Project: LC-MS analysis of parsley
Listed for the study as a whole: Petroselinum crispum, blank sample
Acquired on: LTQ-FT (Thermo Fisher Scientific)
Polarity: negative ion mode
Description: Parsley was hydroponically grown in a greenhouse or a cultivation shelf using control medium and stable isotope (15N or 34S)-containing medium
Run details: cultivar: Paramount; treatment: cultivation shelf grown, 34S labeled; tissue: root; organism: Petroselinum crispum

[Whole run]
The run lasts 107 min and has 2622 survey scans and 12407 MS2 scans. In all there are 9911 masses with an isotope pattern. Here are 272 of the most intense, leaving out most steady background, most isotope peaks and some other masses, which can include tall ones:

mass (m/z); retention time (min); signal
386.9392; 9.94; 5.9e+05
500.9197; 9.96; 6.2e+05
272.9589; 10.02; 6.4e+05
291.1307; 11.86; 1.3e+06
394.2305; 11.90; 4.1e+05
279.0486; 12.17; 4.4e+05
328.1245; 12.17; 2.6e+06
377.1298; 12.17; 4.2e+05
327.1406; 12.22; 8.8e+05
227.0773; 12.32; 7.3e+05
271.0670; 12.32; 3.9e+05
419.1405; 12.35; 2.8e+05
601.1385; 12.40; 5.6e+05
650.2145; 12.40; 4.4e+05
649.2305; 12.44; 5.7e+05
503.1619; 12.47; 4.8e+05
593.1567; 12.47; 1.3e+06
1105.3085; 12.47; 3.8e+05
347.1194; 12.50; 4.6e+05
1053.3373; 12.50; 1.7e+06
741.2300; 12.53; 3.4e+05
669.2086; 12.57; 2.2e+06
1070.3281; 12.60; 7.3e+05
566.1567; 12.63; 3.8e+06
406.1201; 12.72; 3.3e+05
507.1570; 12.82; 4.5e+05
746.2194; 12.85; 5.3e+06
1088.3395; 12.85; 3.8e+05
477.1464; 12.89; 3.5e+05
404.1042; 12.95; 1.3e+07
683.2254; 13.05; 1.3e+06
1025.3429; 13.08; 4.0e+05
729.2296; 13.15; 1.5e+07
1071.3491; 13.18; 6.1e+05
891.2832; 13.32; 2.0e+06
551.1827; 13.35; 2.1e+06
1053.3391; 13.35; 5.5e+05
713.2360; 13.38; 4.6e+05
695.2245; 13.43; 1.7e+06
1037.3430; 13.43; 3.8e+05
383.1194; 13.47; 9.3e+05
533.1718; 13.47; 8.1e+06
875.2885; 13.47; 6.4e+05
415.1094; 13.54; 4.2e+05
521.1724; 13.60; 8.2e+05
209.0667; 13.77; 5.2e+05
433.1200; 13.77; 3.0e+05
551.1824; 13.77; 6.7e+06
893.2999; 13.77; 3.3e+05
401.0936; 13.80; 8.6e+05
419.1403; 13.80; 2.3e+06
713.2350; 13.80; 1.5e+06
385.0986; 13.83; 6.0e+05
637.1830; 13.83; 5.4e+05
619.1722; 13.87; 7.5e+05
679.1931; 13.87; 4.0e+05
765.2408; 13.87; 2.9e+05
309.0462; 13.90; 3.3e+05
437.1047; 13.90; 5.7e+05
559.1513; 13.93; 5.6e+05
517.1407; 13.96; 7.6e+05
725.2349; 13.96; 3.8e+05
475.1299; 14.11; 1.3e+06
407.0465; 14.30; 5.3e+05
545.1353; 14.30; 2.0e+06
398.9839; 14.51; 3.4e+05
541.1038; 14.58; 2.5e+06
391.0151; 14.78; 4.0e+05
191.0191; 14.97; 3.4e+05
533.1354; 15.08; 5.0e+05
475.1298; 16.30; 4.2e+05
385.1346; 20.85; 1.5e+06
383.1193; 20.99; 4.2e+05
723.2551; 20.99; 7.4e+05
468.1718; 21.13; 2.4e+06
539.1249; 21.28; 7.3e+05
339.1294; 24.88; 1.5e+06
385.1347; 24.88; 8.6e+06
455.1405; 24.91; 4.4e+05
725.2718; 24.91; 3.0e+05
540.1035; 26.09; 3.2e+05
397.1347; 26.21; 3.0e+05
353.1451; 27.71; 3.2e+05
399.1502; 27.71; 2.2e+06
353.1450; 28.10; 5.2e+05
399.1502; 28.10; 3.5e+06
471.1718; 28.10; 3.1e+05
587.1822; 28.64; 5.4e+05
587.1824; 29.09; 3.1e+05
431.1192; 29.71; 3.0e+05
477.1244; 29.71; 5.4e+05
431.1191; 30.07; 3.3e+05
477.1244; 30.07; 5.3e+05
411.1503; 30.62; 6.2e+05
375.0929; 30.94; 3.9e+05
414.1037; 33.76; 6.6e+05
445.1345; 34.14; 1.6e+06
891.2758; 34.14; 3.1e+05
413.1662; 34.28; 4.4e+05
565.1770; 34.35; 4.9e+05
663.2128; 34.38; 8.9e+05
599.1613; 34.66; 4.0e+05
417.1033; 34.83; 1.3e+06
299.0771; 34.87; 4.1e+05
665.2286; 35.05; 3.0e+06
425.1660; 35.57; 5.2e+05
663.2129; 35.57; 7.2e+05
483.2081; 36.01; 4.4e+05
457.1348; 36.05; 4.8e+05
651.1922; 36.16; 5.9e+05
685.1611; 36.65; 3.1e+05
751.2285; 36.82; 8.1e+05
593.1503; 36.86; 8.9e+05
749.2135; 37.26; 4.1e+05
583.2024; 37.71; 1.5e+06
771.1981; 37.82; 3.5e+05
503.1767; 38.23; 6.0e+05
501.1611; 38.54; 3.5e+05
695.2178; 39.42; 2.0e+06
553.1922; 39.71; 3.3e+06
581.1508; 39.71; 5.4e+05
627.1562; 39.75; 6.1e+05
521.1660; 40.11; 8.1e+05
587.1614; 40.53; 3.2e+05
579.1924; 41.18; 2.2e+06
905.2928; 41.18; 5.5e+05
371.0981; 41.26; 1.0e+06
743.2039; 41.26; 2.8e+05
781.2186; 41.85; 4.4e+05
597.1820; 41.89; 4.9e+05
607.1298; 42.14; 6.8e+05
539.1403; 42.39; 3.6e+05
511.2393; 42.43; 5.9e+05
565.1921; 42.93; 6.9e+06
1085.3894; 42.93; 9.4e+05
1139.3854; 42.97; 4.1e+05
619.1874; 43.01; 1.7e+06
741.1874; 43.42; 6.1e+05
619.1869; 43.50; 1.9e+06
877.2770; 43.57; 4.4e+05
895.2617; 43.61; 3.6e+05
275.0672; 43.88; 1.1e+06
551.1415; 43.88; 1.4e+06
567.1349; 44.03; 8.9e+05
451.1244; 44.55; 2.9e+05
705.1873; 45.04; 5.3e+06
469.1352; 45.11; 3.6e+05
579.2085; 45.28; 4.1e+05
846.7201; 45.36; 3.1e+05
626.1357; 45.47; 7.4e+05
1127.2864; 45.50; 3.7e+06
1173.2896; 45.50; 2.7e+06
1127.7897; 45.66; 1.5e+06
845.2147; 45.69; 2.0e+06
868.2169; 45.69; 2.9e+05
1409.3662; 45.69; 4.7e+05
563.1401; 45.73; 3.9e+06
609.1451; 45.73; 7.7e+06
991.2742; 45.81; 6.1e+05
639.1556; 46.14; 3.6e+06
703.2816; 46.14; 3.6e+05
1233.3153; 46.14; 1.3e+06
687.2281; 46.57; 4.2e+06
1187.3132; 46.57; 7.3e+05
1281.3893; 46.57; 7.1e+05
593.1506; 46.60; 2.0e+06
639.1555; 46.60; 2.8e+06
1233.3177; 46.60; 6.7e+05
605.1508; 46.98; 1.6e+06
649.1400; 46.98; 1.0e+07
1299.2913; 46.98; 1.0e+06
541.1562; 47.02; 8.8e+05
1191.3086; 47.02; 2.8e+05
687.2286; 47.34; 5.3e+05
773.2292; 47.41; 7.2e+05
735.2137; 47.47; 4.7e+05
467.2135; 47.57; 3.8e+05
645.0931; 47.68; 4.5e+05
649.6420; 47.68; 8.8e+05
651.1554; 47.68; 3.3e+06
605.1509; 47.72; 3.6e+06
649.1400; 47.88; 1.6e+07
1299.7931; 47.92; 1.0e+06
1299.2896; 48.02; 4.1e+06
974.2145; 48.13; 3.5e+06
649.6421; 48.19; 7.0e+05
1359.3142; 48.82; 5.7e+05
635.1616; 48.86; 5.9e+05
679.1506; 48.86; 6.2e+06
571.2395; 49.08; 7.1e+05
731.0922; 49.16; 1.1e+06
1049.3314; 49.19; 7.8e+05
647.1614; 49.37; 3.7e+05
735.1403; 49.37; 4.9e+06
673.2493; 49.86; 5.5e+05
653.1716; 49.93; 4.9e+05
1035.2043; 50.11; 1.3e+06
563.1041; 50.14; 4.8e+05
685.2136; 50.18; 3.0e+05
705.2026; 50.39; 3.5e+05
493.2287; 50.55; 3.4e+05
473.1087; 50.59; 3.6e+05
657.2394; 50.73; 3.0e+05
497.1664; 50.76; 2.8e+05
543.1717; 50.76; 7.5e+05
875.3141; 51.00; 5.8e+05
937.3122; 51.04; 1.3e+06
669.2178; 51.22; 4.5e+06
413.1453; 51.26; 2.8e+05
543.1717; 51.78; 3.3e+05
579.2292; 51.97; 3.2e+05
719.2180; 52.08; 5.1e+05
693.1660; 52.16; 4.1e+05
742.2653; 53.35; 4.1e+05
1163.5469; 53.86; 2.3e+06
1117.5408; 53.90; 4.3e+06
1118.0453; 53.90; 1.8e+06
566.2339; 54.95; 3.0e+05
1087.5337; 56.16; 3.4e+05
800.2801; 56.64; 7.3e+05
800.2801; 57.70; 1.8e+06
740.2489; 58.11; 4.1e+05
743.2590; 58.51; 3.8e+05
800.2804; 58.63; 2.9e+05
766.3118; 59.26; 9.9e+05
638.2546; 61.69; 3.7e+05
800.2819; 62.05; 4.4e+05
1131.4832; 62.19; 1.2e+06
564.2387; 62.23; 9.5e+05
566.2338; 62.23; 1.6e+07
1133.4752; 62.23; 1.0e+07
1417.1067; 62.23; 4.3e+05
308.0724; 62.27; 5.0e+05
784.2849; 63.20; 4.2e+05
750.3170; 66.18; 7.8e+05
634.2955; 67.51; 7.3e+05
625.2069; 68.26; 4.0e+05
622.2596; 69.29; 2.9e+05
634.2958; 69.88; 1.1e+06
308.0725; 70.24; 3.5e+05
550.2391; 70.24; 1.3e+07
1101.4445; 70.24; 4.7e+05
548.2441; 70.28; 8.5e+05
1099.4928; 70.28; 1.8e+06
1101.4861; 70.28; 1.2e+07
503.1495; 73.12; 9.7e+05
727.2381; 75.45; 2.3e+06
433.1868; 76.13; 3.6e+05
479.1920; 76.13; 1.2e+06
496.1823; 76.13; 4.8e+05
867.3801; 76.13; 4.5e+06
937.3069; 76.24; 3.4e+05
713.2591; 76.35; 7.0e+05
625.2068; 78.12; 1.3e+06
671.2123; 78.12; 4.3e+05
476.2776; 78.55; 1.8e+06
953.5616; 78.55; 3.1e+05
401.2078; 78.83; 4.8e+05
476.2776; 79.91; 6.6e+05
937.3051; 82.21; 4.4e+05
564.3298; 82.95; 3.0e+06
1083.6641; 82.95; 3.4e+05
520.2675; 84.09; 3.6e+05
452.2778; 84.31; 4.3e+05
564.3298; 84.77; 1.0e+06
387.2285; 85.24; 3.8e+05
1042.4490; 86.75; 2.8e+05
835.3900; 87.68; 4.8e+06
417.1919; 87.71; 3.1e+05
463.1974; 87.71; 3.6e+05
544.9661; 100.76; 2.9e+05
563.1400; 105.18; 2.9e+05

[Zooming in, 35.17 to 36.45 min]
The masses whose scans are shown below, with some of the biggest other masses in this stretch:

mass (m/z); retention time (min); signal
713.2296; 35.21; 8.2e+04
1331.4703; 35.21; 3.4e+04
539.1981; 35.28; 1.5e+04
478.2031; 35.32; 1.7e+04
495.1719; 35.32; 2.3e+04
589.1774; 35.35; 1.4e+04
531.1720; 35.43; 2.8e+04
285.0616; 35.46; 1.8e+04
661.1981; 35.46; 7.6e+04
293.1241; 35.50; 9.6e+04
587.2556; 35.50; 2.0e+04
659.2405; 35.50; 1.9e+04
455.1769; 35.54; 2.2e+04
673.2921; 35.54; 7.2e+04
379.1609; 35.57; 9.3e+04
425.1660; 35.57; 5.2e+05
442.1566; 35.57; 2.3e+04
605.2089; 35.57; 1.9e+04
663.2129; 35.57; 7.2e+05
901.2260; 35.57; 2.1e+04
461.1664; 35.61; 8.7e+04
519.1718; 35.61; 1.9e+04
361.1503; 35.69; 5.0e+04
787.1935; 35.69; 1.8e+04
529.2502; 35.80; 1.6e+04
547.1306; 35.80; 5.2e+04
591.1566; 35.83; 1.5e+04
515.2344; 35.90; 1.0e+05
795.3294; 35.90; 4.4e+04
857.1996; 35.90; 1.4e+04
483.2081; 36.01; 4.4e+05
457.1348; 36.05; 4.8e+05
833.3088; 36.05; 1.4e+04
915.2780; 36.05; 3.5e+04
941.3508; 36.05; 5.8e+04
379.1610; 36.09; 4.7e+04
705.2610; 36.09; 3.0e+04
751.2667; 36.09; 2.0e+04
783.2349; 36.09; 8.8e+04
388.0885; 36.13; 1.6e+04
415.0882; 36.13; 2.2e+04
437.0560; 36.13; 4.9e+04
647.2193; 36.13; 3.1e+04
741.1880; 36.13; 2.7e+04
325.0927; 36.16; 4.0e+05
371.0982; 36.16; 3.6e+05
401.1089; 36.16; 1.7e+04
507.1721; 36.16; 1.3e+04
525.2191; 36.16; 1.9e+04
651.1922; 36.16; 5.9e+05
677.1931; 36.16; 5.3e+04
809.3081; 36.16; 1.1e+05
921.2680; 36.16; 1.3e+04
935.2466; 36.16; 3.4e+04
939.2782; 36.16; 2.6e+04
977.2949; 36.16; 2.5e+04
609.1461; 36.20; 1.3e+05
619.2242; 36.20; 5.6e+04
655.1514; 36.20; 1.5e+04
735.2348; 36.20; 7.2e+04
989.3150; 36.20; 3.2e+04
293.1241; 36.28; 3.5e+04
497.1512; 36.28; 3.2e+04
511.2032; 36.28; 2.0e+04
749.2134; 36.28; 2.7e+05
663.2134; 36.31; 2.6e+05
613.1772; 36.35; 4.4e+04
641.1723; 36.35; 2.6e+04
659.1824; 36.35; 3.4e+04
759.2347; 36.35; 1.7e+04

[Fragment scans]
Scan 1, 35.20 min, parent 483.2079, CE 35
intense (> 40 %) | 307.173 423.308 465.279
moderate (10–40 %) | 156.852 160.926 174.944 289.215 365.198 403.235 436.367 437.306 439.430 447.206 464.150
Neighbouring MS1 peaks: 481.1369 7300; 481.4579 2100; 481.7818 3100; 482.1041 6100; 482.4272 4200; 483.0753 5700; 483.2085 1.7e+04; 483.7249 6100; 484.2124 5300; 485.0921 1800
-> Composition C20H35O13-; not identified further. This scan alone may not settle the call. Much of the strong signal is not assigned to this ion.

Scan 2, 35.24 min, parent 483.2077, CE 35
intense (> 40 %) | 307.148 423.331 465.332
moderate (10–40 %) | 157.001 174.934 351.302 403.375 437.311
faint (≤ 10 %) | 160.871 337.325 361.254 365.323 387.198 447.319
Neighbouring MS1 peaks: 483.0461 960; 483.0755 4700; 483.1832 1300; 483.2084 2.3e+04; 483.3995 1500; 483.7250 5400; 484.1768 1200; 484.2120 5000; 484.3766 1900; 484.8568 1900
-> Composition C20H35O13-; not identified further. This scan alone may not settle the call. Much of the strong signal is not assigned to this ion.

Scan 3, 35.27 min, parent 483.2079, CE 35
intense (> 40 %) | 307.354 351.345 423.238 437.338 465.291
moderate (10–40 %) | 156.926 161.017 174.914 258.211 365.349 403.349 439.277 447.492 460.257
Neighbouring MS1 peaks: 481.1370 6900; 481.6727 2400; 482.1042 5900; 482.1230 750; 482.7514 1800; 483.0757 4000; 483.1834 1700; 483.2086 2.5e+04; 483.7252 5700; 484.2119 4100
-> Composition C20H35O13-; not identified further. This scan alone may not settle the call. Much of the strong signal is not assigned to this ion.

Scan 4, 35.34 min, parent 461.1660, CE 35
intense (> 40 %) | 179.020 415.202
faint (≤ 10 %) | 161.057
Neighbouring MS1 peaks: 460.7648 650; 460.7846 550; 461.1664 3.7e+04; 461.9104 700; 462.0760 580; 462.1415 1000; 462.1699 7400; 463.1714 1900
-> Best ion formula, uncertain: C20H29O12-. This scan alone may not settle the call. Much of the strong signal is not assigned to this ion.

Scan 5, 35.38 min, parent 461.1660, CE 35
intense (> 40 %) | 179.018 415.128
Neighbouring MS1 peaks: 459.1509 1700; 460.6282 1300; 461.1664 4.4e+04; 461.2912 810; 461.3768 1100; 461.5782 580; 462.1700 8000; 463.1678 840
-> Best ion formula, uncertain: C20H29O12-. This scan alone may not settle the call.

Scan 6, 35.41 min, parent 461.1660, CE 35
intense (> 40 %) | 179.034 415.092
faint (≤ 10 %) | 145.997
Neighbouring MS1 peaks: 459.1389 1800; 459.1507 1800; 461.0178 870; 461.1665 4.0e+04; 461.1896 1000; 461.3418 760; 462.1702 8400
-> Best ion formula, uncertain: C20H29O12-. This scan alone may not settle the call. Much of the strong signal is not assigned to this ion.

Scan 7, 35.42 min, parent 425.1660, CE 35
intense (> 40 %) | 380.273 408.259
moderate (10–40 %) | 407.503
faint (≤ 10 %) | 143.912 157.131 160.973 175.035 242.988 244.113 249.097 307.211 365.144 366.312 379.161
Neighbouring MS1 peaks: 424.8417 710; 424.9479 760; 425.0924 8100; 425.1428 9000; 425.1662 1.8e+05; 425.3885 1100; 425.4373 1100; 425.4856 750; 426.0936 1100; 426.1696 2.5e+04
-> Best ion formula, uncertain: C17H29O12-. This scan alone may not settle the call. Much of the strong signal is not assigned to this ion.

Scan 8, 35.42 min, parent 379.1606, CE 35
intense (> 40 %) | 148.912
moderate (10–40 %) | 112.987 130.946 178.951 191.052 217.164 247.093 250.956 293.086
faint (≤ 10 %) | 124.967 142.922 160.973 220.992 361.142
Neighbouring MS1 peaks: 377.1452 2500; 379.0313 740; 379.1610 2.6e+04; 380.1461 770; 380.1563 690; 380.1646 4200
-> Elutes with scan 7, and together they fit one molecule, C16H28O10, as [M+HCOO]- there and [M-H]- here. So this ion is probably C16H27O10-.

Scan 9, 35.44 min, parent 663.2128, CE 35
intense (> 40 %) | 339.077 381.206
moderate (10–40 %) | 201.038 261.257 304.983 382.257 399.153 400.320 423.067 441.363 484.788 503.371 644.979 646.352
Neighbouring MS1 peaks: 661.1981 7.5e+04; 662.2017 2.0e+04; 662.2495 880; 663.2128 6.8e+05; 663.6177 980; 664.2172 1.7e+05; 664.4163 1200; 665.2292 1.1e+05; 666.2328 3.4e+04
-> Composition C28H39O18-; not identified further. This scan alone may not settle the call.

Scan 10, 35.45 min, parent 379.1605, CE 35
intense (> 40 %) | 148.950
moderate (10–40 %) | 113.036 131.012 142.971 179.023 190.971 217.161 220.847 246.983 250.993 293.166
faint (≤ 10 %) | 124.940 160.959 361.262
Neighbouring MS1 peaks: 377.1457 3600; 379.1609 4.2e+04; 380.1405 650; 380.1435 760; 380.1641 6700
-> Appears at about the same time as scan 7, and together they fit one molecule, C16H28O10, as [M+HCOO]- there and [M-H]- here. The ion is then C16H27O10-.

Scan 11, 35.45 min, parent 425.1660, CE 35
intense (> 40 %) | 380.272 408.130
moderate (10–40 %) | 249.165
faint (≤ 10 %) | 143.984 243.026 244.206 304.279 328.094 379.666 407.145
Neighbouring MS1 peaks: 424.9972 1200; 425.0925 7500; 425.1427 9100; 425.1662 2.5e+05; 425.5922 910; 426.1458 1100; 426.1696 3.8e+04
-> Best ion formula, uncertain: C17H29O12-. This scan alone may not settle the call. Much of the strong signal is not assigned to this ion.

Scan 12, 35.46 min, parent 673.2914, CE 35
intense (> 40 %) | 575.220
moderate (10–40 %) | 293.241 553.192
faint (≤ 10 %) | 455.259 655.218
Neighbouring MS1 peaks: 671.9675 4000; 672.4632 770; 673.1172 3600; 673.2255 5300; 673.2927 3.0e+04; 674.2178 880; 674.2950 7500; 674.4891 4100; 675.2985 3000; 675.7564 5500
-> Formula candidates: C39H43F2N2O4S-, score 0.41. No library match.

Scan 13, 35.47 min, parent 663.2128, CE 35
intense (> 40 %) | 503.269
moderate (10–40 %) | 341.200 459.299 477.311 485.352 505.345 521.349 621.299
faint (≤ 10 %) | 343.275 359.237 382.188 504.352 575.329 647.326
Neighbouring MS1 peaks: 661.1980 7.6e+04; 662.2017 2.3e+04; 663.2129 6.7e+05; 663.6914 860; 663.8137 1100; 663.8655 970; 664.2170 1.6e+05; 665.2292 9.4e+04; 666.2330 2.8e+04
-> Composition C28H39O18-; not identified further. This scan alone may not settle the call. Much of the strong signal is not assigned to this ion.

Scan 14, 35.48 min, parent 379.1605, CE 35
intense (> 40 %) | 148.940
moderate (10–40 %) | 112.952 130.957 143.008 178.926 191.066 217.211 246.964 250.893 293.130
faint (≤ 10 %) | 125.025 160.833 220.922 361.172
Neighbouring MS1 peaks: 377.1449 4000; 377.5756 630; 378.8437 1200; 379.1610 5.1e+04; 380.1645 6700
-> Elutes with scan 7, and the two masses fit one molecule, C16H28O10, as [M+HCOO]- there and [M-H]- here. The ion is then C16H27O10-.

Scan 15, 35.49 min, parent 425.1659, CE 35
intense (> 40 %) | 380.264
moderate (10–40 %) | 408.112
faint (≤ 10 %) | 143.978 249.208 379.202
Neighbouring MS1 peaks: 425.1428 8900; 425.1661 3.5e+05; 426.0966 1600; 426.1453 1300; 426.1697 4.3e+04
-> Composition C17H29O12-; not identified further. Another ion of the same compound would help confirm this. Much of the strong signal is not assigned to this ion.

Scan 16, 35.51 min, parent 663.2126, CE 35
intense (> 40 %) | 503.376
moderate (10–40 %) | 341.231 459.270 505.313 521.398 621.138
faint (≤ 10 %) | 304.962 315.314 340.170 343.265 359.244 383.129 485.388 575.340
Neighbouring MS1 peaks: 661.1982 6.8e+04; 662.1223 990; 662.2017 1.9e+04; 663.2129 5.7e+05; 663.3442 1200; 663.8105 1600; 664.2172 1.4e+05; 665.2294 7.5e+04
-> Composition C28H39O18-; not identified further. This scan alone may not settle the call. Much of the strong signal is not assigned to this ion.

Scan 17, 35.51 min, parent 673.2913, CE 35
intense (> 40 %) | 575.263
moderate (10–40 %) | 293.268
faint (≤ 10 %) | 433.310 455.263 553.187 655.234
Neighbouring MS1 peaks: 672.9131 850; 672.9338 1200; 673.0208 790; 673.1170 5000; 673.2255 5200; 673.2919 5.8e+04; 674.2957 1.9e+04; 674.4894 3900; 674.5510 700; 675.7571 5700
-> Formula candidates: C39H43F2N2O4S-, score 0.50. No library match.

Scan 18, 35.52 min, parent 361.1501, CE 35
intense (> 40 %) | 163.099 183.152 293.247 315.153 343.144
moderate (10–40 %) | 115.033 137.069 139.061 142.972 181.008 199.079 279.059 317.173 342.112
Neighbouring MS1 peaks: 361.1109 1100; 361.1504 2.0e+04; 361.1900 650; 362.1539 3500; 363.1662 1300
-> Best ion formula, uncertain: C16H25O9-. Another ion of the same compound would help confirm this. Much of the strong signal is not assigned to this ion.

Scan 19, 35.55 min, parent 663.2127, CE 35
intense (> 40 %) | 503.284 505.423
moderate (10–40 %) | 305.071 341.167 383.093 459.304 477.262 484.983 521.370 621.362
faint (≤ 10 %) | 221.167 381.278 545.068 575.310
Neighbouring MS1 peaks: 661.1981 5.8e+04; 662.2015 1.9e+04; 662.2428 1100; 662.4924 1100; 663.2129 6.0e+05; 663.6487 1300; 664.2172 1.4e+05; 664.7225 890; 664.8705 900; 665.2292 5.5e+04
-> Composition C28H39O18-; not identified further. This scan alone may not settle the call. Much of the strong signal is not assigned to this ion.

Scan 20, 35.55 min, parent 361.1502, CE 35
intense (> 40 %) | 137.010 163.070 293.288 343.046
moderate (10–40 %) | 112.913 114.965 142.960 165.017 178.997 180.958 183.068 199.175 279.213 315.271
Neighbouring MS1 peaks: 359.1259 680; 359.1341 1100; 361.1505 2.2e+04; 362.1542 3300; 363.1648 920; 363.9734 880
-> Composition C16H25O9-; not identified further. Another ion of the same compound would help confirm this. Much of the strong signal is not assigned to this ion.

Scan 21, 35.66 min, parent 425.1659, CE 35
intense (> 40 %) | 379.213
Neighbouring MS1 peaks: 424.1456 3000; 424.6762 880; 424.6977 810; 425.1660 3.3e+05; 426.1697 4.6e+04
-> Composition C17H29O12-; not identified further. Another ion of the same compound would help confirm this. Much of the strong signal is not assigned to this ion.

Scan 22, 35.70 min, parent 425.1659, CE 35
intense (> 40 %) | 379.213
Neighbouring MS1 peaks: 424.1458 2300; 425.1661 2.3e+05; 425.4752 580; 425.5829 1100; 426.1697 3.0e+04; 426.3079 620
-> Composition C17H29O12-; not identified further. Another ion of the same compound would help confirm this. Much of the strong signal is not assigned to this ion.

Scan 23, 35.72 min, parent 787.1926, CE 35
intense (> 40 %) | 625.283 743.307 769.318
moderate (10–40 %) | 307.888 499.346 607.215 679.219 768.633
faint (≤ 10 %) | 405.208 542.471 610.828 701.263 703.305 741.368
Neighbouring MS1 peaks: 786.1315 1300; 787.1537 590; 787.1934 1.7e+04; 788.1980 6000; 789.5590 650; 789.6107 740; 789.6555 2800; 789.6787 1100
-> Best ion formula, uncertain: C33H39O22-. This scan alone may not settle the call. Much of the strong signal is not assigned to this ion.

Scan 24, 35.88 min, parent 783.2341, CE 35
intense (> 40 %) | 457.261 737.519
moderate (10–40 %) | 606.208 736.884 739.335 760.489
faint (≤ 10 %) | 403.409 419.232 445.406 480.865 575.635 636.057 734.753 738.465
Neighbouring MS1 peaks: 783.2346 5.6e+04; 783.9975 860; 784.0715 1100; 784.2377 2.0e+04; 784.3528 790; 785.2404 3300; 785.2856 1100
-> Best ion formula, uncertain: C35H43O20-. (p = 0.57).
Peak formulas, by exact mass: 606.208 C33H34O11-•; 457.261 C27H37O6-

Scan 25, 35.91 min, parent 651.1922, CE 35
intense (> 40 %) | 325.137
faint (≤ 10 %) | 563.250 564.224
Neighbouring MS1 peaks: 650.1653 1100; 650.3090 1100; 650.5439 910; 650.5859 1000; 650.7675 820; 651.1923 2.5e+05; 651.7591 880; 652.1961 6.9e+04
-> Best ion formula, uncertain: C30H35O16-. This scan alone may not settle the call. Much of the strong signal is not assigned to this ion.

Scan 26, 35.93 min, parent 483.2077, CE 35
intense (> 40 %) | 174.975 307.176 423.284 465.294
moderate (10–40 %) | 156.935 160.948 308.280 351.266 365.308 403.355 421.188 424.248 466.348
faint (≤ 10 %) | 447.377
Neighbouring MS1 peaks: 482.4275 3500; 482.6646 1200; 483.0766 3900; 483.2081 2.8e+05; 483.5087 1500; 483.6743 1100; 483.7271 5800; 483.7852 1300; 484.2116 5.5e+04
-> Best ion formula, uncertain: C20H35O13-. Much of the strong signal is not assigned to this ion.

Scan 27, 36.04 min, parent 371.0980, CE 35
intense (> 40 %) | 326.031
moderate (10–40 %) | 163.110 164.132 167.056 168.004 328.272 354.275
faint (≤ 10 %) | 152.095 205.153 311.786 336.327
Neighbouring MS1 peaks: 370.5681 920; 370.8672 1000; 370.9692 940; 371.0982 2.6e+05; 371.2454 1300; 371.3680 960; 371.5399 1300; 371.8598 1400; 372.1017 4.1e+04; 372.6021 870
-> Best ion formula, uncertain: C16H19O10-.

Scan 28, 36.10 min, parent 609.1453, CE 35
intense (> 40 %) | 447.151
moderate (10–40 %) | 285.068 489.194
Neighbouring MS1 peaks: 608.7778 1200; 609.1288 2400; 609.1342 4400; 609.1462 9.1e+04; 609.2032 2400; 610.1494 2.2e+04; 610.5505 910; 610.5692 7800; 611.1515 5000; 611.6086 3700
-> Best ion formula, uncertain: C27H29O16-. This scan alone may not settle the call.

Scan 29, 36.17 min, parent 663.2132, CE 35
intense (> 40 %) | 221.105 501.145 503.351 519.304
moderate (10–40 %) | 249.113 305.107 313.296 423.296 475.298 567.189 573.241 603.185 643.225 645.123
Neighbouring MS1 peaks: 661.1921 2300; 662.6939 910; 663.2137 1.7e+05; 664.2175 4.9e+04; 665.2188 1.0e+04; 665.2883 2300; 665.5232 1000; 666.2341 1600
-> Best ion formula, uncertain: C28H39O18-. This scan alone may not settle the call. Much of the strong signal is not assigned to this ion.

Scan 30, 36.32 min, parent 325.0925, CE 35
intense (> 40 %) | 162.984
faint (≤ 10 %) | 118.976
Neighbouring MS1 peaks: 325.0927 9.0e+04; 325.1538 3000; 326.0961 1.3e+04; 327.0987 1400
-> This mass peaks at the same time as that of scan 27, and the two masses fit one molecule, C15H18O8, as [M+HCOO]- there and [M-H]- here. So this ion is probably C15H17O8-.

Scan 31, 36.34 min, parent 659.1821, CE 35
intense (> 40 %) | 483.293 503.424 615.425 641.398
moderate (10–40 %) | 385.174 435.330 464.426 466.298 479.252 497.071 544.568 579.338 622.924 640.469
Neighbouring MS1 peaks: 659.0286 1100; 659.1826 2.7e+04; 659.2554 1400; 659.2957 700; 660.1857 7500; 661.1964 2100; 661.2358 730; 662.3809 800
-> Best ion formula, uncertain: C28H35O18-. Much of the strong signal is not assigned to this ion.

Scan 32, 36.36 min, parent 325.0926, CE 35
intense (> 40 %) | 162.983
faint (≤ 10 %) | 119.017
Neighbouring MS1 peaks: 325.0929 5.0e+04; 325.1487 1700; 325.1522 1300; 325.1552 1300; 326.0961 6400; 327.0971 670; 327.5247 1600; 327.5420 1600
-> This mass peaks at the same time as that of scan 27, and together they fit one molecule, C15H18O8, as [M+HCOO]- there and [M-H]- here. So this ion is probably C15H17O8-.

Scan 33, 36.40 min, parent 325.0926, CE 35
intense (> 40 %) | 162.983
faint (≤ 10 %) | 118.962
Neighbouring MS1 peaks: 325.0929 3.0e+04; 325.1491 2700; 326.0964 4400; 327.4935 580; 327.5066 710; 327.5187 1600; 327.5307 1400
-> This mass peaks at the same time as that of scan 27, and the two masses fit one molecule, C15H18O8, as [M+HCOO]- there and [M-H]- here. That would make the ion C15H17O8-.

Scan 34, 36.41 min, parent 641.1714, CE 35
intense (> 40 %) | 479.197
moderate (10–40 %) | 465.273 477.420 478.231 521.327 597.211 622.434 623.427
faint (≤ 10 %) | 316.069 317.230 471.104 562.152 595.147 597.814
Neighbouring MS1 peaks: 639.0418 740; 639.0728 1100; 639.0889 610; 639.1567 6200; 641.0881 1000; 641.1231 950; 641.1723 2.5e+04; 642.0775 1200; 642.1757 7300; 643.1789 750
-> Best ion formula, uncertain: C28H33O17-. This scan alone may not settle the call. Much of the strong signal is not assigned to this ion.

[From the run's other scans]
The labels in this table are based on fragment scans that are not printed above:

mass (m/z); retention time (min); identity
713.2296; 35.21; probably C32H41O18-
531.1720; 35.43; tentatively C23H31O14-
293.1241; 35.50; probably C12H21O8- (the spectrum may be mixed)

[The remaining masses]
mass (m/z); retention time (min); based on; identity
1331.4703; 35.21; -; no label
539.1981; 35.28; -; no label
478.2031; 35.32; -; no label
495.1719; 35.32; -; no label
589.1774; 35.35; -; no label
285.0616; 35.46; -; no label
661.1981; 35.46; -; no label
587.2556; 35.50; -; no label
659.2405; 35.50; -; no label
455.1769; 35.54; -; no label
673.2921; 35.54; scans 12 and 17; no label
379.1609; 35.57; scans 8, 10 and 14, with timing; probably [M-H]- of the molecule that gives 425.1660 (tentatively C16H28O10)
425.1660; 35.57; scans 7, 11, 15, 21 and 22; tentatively C17H29O12- (the spectrum may be mixed), which with 379.1609 and 442.1566 fits [M+HCOO]- of C16H28O10
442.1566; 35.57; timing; probably [M+NO3]- of the molecule that gives 425.1660 (tentatively C16H28O10)
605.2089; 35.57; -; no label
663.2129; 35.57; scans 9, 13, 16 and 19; probably C28H39O18-
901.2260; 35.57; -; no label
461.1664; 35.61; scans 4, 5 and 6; tentatively C20H29O12- (the spectrum may be mixed)
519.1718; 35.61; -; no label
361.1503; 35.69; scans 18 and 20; tentatively C16H25O9- (the spectrum may be mixed)
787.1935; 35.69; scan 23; tentatively C33H39O22- (the spectrum may be mixed)
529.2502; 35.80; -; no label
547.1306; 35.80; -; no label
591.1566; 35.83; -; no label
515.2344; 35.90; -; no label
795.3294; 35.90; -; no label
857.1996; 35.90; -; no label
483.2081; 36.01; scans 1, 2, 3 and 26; probably C20H35O13- (the spectrum may be mixed)
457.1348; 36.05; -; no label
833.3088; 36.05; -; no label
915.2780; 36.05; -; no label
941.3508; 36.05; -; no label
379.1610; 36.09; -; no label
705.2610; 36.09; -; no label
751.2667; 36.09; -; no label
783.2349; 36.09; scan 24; tentatively C35H43O20-
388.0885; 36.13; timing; probably [M+NO3]- of the molecule that gives 325.0927 (tentatively C15H18O8)
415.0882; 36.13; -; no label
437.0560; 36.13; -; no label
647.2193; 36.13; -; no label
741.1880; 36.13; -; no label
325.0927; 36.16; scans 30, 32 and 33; tentatively C15H17O8- (the spectrum may be mixed), which with 371.0982 and 388.0885 fits [M-H]- of C15H18O8
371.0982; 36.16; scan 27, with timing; probably [M+HCOO]- of the molecule that gives 325.0927 (tentatively C15H18O8)
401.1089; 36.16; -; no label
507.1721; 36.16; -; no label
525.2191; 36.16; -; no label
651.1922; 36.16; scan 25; tentatively C30H35O16- (the spectrum may be mixed)
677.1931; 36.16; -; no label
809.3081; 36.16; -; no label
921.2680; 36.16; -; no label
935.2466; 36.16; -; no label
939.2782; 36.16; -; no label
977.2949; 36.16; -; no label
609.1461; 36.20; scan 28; tentatively C27H29O16-
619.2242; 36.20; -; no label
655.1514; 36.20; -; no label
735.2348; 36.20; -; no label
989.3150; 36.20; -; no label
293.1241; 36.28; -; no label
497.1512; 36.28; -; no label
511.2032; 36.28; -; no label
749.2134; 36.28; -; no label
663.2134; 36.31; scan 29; tentatively C28H39O18- (the spectrum may be mixed)
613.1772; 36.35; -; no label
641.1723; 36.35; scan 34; tentatively C28H33O17- (the spectrum may be mixed)
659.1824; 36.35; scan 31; tentatively C28H35O18- (the spectrum may be mixed)
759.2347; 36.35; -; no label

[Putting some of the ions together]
- At 35.57 min, 3 masses probably come from one molecule, C16H28O10: 425.1660 [M+HCOO]-, 379.1609 [M-H]- and 442.1566 [M+NO3]-.
- At 36.16 min, 3 masses probably come from one molecule, C15H18O8: 325.0927 [M-H]-, 371.0982 [M+HCOO]- and 388.0885 [M+NO3]-.